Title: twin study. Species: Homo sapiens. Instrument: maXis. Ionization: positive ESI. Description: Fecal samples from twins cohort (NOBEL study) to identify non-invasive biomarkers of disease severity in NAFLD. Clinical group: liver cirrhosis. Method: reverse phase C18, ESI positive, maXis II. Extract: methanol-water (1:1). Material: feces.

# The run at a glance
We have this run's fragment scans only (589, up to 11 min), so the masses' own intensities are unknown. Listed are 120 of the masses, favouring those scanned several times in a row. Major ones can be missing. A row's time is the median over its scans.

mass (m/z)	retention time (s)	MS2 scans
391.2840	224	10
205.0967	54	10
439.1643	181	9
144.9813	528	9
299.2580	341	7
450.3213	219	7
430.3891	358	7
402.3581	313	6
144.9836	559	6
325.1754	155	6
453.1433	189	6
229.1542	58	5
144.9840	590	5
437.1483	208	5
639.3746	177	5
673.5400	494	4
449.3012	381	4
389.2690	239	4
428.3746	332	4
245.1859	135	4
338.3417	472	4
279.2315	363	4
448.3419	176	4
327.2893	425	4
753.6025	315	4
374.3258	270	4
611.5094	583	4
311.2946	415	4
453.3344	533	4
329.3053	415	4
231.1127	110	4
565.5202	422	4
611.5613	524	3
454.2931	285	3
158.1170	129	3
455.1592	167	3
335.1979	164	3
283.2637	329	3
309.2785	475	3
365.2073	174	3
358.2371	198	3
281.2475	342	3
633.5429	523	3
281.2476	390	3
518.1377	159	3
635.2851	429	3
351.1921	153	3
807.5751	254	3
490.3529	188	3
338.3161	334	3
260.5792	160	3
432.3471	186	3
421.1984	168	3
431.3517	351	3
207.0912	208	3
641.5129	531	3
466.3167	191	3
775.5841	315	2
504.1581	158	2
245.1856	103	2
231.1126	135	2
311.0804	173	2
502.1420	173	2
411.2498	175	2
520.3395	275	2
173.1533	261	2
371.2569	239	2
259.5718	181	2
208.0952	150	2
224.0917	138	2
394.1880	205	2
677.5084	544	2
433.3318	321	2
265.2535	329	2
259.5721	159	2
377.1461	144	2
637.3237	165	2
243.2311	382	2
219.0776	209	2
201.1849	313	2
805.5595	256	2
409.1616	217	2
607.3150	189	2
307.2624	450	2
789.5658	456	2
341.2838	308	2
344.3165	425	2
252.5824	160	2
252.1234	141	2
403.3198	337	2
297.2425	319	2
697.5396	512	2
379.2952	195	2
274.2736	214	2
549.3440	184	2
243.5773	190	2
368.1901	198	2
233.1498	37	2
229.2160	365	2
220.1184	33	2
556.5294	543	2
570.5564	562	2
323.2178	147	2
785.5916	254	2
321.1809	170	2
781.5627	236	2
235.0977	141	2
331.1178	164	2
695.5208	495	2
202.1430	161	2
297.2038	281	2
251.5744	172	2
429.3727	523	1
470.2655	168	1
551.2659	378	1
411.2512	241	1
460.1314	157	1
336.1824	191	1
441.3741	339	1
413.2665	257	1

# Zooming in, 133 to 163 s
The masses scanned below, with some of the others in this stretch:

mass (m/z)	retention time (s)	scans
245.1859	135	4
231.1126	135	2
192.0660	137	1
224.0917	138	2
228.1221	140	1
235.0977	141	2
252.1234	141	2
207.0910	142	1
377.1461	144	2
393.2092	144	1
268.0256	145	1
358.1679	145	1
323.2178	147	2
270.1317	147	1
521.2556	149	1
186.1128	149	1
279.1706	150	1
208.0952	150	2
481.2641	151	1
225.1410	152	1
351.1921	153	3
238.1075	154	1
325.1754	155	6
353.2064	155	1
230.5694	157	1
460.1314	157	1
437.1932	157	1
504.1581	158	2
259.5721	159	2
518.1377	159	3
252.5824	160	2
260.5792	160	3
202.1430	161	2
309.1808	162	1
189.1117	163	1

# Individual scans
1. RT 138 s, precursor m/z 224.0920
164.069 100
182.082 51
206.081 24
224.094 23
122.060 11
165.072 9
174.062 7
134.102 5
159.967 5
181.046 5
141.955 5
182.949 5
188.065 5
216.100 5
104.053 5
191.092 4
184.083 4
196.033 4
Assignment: Composition C11H14NO4+; not identified further. A better scan would help confirm this.

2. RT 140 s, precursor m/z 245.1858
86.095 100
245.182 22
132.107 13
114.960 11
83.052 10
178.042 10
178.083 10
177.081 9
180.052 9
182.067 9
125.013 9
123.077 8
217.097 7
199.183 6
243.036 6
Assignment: Likely formula C12H24N2O3 ([M+H]+, ion C12H25N2O3+).

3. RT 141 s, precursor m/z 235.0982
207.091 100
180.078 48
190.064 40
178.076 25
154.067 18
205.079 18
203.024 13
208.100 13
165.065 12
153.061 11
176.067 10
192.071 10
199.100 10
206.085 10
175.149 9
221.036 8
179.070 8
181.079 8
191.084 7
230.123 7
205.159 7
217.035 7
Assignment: Best ion formula, uncertain: C14H11N4+.

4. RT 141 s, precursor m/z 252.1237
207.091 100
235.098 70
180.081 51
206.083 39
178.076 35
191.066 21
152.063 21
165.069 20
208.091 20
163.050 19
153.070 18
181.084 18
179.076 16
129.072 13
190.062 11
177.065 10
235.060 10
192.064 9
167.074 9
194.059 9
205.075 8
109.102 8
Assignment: Best ion formula, uncertain: C14H14N5+.

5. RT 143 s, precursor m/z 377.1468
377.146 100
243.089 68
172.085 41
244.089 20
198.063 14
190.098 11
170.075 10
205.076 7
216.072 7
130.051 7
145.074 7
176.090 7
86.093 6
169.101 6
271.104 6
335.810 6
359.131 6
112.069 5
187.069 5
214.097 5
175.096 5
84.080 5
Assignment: Likely Riboflavin, Cc1cc2nc3c(=O)[nH]c(=O)nc-3n(CC(O)C(O)C(O)CO)c2cc1C (C17H20N4O6, [M+H]+). Confidence 0.80. Likely class: Pteridines and derivatives.
Assigned peaks: m/z 377.146 C17H21N4O6+ precursor; m/z 243.089 C14H13NO3+•; m/z 216.072 C8H12N2O5+•; m/z 214.097 C12H12N3O+ (loss of C5H9NO5); m/z 205.076 C14H9N2+; m/z 198.063 C8H10N2O4+•; m/z 190.098 C10H12N3O+ (loss of C7H9NO5); m/z 175.096 C8H15O4+; m/z 169.101 C13H13+; m/z 84.080 C5H10N+
Candidates for C17H20N4O6 [M+H]+, with the chance of each: Riboflavin, Cc1cc2nc3c(=O)[nH]c(=O)nc-3n(CC(O)C(O)C(O)CO)c2cc1C: 80%; Cc1cc2nc3[nH]c(=O)n(CC(O)C(O)C(O)CO)c(=O)c3nc2cc1C: 6%; Cc1ccc2c(nc3c(=O)[nH]c(=O)nc-3n2CC(O)C(O)C(O)CO)c1C: 6%; Cc1ccc2nc3c(=O)[nH]c(=O)nc-3n(CC(O)C(O)C(O)CO)c2c1C: 3%; something else: 5%

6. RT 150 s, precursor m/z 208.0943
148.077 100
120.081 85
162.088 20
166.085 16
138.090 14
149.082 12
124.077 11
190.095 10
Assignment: Likely formula C9H15NO3 ([M+Na]+, ion C9H15NNaO3+). This ion alone may not settle the call. Confidence 0.90.
Assigned peaks: m/z 166.085 C9H12NO2+; m/z 162.088 C8H13NNaO+ (loss of CH2O2); m/z 138.090 C8H12NO+ (loss of CH3NaO2); m/z 120.081 C8H10N+

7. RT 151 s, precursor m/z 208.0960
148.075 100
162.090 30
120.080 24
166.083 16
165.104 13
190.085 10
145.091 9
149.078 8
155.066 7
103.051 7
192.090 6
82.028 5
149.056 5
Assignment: Composition C11H14NO3+; not identified further. Confidence 0.99.
Assigned peaks: m/z 190.085 C11H12NO2+ (loss of H2O); m/z 162.090 C10H12NO+ (loss of CH2O2); m/z 148.075 C9H10NO+ (loss of C2H4O2); m/z 120.080 C8H10N+ (loss of C3H4O3); m/z 82.028 C4H4NO+ (loss of C7H10O2)

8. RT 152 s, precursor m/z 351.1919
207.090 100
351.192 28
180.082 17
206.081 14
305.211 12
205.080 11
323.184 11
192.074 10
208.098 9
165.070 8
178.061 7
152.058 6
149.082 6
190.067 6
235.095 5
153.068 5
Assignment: Likely formula C19H22N6O ([M+H]+, ion C19H23N6O+). A better scan would help confirm this. Confidence 0.77.
Assigned peaks: m/z 351.192 C19H23N6O+ precursor; m/z 207.090 C14H11N2+ (loss of C5H12N4O); m/z 192.074 C7H8N6O+•; m/z 165.070 C13H9+ (loss of C6H14N6O); m/z 153.068 C12H9+ (loss of C7H14N6O); m/z 149.082 C7H9N4+
Candidates for C19H22N6O [M+H]+, with the chance of each: CC(C)C(NCc1ccc(-c2ccccc2-c2nn[nH]n2)cc1)C(N)=O (in silico): 12%; something else: 88%

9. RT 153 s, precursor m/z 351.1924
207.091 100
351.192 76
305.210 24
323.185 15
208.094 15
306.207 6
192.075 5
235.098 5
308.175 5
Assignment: Likely formula C19H22N6O ([M+H]+, ion C19H23N6O+). Confidence 0.77.
Assigned peaks: m/z 351.192 C19H23N6O+ precursor; m/z 235.098 C14H11N4+ (loss of C5H12N2O); m/z 207.091 C14H11N2+ (loss of C5H12N4O)
Candidates for C19H22N6O [M+H]+, with the chance of each: CC(C)C(NCc1ccc(-c2ccccc2-c2nn[nH]n2)cc1)C(N)=O (in silico): 17%; something else: 83%

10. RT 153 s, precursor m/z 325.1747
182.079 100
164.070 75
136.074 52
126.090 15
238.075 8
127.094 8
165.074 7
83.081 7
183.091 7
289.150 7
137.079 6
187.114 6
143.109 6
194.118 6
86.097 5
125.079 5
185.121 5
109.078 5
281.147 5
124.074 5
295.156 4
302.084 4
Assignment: Likely formula C16H24N2O5 ([M+H]+, ion C16H25N2O5+). A better scan would help confirm this. Confidence 0.73.
Assigned peaks: m/z 281.147 C14H21N2O4+ (loss of C2H4O); m/z 194.118 C11H16NO2+ (loss of C5H9NO3); m/z 164.070 C9H10NO2+ (loss of C7H15NO3); m/z 136.074 C8H10NO+ (loss of C8H15NO4); m/z 86.097 C5H12N+

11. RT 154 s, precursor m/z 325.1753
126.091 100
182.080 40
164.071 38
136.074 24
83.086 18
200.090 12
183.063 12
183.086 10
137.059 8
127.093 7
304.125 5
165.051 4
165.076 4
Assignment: Best ion formula, uncertain: C16H25N2O5+. Confidence 0.58.
Assigned peaks: m/z 200.090 C9H14NO4+ (loss of C7H11NO); m/z 182.080 C9H12NO3+ (loss of C7H13NO2); m/z 137.059 C8H9O2+ (loss of C8H16N2O3); m/z 126.091 C7H12NO+ (loss of C9H13NO4); m/z 83.086 C6H11+

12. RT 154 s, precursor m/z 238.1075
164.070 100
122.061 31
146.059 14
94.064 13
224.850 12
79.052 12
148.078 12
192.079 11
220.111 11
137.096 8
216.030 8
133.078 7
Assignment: Likely formula C12H15NO4 ([M+H]+, ion C12H16NO4+). A better scan would help confirm this. Confidence 0.91.
Assigned peaks: m/z 164.070 C9H10NO2+ (loss of C3H6O2); m/z 146.059 C9H8NO+ (loss of C3H8O3); m/z 137.096 C9H13O+ (loss of C3H3NO3); m/z 94.064 C6H8N+ (loss of C6H8O4)
Candidates for C12H15NO4 [M+H]+, with the chance of each: N-lactoyl-phenylalanine, CC(O)C(=O)NC(Cc1ccccc1)C(=O)O: 18%; 2-[(2-methoxyacetyl)amino]-3-phenylpropanoic acid, COCC(=O)NC(Cc1ccccc1)C(=O)O: 3%; something else: 79%

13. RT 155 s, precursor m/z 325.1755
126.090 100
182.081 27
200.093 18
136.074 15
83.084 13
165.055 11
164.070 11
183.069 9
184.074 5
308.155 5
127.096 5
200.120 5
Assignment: Best ion formula, uncertain: C16H25N2O5+. A better scan would help confirm this. Confidence 0.71.
Assigned peaks: m/z 182.081 C9H12NO3+ (loss of C7H13NO2); m/z 165.055 C9H9O3+ (loss of C7H16N2O2); m/z 164.070 C9H10NO2+ (loss of C7H15NO3); m/z 126.090 C7H12NO+ (loss of C9H13NO4)

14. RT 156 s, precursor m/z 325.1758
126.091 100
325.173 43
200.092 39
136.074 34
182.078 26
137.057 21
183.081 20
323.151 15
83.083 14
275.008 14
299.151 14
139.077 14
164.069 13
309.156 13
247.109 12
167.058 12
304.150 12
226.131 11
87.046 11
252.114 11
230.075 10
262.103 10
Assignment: Best ion formula, uncertain: C16H25N2O5+. A better scan would help confirm this.

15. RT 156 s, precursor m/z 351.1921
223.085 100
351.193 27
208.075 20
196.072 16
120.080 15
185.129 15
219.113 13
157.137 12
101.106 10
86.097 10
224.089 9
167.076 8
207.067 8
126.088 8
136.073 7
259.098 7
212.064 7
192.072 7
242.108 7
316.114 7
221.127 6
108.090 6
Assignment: Likely formula C19H22N6O ([M+H]+, ion C19H23N6O+). A better scan would help confirm this. Confidence 0.77.
Assigned peaks: m/z 351.193 C19H23N6O+ precursor; m/z 223.085 C14H11N2O+ (loss of C5H12N4); m/z 208.075 C14H10NO+ (loss of C5H13N5); m/z 207.067 C12H7N4+ (loss of C7H16N2O); m/z 120.080 C8H10N+; m/z 101.106 C5H13N2+; m/z 86.097 C5H12N+
Candidates for C19H22N6O [M+H]+, with the chance of each: CC(C)C(NCc1ccc(-c2ccccc2-c2nn[nH]n2)cc1)C(N)=O (in silico): 12%; something else: 88%

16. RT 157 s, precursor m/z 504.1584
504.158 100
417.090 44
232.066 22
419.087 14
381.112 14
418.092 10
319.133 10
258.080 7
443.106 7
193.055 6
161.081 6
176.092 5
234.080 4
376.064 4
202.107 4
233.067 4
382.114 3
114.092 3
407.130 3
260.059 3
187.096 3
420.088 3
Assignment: Best ion formula, uncertain: C22H27ClN7O3S+. Confidence 0.56.
Assigned peaks: m/z 504.158 C22H27ClN7O3S+ precursor; m/z 443.106 C20H20ClN6O2S+ (loss of C2H7NO); m/z 417.090 C18H18ClN6O2S+ (loss of C4H9NO); m/z 407.130 C19H24ClN4O2S+ (loss of C3H3N3O); m/z 234.080 C10H12N5S+; m/z 202.107 C10H12N5+; m/z 187.096 C10H11N4+; m/z 176.092 C8H10N5+; m/z 161.081 C8H9N4+; m/z 114.092 C6H12NO+
Candidates for C22H26ClN7O3S [M+H]+, with the chance of each: Cc1nc(Nc2ncc(C(=O)Nc3c(C)cc(O)cc3Cl)s2)cc(N2CCN(CCO)CC2)n1: 7%; Cc1cccc(Cl)c1NC(=O)c1cnc(Nc2cc(N3CCN(CCO)CC3)nc(CO)n2)s1 (in silico): 6%; Cc1nc(Nc2ncc(C(=O)Nc3c(Cl)cccc3CO)s2)cc(N2CCN(CCO)CC2)n1: 5%; Dasatinib n-oxide, Cc1nc(Nc2ncc(C(=O)Nc3c(C)cccc3Cl)s2)cc(N2CC[N+]([O-])(CCO)CC2)n1: 5%; Cc1nc(Nc2ncc(C(=O)Nc3c(C)ccc(Cl)c3O)s2)cc(N2CCN(CCO)CC2)n1 (in silico): 3%; something else: 74%

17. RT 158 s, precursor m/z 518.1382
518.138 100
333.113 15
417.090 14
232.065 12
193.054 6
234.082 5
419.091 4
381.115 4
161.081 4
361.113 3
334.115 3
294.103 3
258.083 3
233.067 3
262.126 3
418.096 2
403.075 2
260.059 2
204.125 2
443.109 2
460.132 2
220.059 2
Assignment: Best ion formula, uncertain: C22H25ClN7O4S+. Confidence 0.58.
Assigned peaks: m/z 518.138 C22H25ClN7O4S+ precursor; m/z 460.132 C20H23ClN7O2S+ (loss of C2H2O2); m/z 418.096 C20H21ClN3O3S+ (loss of C2H4N4O); m/z 417.090 C18H18ClN6O2S+ (loss of C4H7NO2); m/z 361.113 C19H22ClN2OS+ (loss of C3H3N5O3); m/z 258.083 C11H17ClN3S+; m/z 234.082 C9H17ClN3S+; m/z 193.054 C8H9N4S+; m/z 161.081 C8H9N4+
Candidates for C22H24ClN7O4S [M+H]+, with the chance of each: Cc1nc(Nc2ncc(C(=O)Nc3c(Cl)ccc(O)c3C)s2)cc(N2CCN(CC(=O)O)CC2)n1 (in silico): 5%; Cc1nc(Nc2ncc(C(=O)Nc3c(Cl)cccc3CO)s2)cc(N2CCN(CC(=O)O)CC2)n1 (in silico): 3%; Cc1nc(Nc2ncc(C(=O)Nc3c(C)cc(O)cc3Cl)s2)cc(N2CCN(CC(=O)O)CC2)n1 (in silico): 3%; something else: 89%

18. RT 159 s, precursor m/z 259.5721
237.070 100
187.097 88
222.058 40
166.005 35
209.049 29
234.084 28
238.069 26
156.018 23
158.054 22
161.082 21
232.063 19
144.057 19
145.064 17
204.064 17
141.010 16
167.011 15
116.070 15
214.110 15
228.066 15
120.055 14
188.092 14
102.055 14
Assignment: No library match. No confident formula.

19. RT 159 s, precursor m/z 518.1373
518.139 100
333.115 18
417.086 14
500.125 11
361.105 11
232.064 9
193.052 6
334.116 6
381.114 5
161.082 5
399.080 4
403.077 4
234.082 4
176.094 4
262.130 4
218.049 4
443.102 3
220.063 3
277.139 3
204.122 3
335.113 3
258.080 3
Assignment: Best ion formula, uncertain: C22H25ClN7O4S+. Confidence 0.58.
Assigned peaks: m/z 518.139 C22H25ClN7O4S+ precursor; m/z 500.125 C22H23ClN7O3S+ (loss of H2O); m/z 443.102 C20H20ClN6O2S+ (loss of C2H5NO2); m/z 381.114 C17H22ClN4O2S+ (loss of C5H3N3O2); m/z 277.139 C12H17N6O2+; m/z 234.082 C9H17ClN3S+; m/z 204.122 C9H18NO4+; m/z 176.094 C7H15ClN3+

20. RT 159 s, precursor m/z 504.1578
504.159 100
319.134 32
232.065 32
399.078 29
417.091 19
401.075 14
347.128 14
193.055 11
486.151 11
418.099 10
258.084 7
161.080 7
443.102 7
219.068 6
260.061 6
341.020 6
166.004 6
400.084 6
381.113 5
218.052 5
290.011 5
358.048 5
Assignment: Likely formula C22H26ClN7O3S ([M+H]+, ion C22H27ClN7O3S+). Confidence 0.74.
Assigned peaks: m/z 504.159 C22H27ClN7O3S+ precursor; m/z 443.102 C20H20ClN6O2S+ (loss of C2H7NO); m/z 418.099 C20H21ClN3O3S+ (loss of C2H6N4); m/z 417.091 C20H20ClN3O3S+•; m/z 399.078 C18H16ClN6OS+ (loss of C4H11NO2); m/z 358.048 C11H13ClN7O3S+ (loss of C11H14); m/z 341.020 C11H10ClN6O3S+ (loss of C11H17N); m/z 290.011 C8H9ClN5O3S+; m/z 260.061 C10H15ClN3OS+; m/z 258.084 C8H13ClN7O+; m/z 193.055 C7H14ClN2S+; m/z 166.004 C8H5ClNO+
Candidates for C22H26ClN7O3S [M+H]+, with the chance of each: Cc1nc(Nc2ncc(C(=O)Nc3c(Cl)cccc3CO)s2)cc(N2CCN(CCO)CC2)n1: 32%; Dasatinib n-oxide, Cc1nc(Nc2ncc(C(=O)Nc3c(C)cccc3Cl)s2)cc(N2CC[N+]([O-])(CCO)CC2)n1: 11%; COc1cccc(Cl)c1NC(=O)c1cnc(Nc2cc(N3CCN(CCO)CC3)nc(C)n2)s1: 4%; Cc1cccc(Cl)c1NC(=O)c1cnc(Nc2cc(N3CCN(CCO)CC3)nc(CO)n2)s1 (in silico): 3%; Cc1nc(Nc2ncc(C(=O)Nc3c(C)ccc(Cl)c3O)s2)cc(N2CCN(CCO)CC2)n1 (in silico): 3%; something else: 47%

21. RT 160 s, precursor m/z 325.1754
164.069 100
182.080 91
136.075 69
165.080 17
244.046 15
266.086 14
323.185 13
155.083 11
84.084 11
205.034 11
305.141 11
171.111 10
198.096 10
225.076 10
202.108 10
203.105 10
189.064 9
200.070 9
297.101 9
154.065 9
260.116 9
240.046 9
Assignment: Best ion formula, uncertain: C16H25N2O5+. Confidence 0.64.
Assigned peaks: m/z 225.076 C11H13O5+ (loss of C5H12N2); m/z 203.105 C13H15O2+ (loss of C3H10N2O3); m/z 182.080 C9H12NO3+ (loss of C7H13NO2); m/z 164.069 C9H10NO2+ (loss of C7H15NO3); m/z 154.065 C11H8N+; m/z 136.075 C8H10NO+ (loss of C8H15NO4)

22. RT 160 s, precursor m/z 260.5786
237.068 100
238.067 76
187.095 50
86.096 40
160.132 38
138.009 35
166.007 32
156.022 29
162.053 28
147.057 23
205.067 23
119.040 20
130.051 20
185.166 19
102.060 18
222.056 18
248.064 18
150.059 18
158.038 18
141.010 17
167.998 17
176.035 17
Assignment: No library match. No confident formula.

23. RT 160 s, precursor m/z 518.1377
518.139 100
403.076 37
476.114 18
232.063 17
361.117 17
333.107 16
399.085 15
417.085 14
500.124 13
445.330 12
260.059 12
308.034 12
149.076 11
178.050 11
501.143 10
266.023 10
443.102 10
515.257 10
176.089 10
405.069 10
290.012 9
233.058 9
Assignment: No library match. Tentative formulas, best first: C21H23F3N3O9+, score 0.09. Mass differences fit H2O to 500.124.

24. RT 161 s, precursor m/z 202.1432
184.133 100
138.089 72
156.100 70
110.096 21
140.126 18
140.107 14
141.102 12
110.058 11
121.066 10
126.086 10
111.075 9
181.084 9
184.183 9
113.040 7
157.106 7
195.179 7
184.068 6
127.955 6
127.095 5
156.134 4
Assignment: Composition C10H20NO3+; not identified further. A better scan would help confirm this. Much of the strong signal is not assigned to this ion.

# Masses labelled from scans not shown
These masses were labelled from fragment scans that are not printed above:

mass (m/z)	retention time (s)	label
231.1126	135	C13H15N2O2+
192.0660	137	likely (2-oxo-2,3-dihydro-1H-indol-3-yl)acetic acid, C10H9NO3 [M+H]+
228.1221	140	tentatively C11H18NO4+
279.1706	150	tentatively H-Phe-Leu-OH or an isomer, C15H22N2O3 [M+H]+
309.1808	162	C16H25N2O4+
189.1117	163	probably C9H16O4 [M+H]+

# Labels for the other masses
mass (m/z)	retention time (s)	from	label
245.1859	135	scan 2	probably C12H24N2O3 [M+H]+
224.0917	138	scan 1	probably C11H14NO4+
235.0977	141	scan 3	tentatively C14H11N4+
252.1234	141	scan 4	tentatively C14H14N5+
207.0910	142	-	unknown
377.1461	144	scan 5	likely Riboflavin, C17H20N4O6 [M+H]+
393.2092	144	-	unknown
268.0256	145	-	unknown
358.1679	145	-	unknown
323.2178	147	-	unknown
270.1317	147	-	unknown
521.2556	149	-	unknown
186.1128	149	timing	probably [M+H]+ of the molecule that gives 208.0952 (C9H15NO3)
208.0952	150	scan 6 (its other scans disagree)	probably C9H15NO3 [M+Na]+
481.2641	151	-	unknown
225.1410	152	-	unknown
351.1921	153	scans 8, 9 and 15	probably C19H22N6O [M+H]+
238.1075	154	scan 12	probably C12H15NO4 [M+H]+
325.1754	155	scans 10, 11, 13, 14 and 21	probably C16H24N2O5 [M+H]+
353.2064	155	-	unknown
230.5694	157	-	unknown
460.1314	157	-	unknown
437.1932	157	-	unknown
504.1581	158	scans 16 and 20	probably C22H26ClN7O3S [M+H]+
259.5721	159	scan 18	unknown
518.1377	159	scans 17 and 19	tentatively C22H25ClN7O4S+
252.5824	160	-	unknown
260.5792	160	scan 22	unknown
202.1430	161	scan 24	probably C10H20NO3+ (the spectrum may be mixed)

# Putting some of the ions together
- At 150 s, 2 masses probably come from one molecule, C9H15NO3: 208.0952 [M+Na]+ and 186.1128 [M+H]+.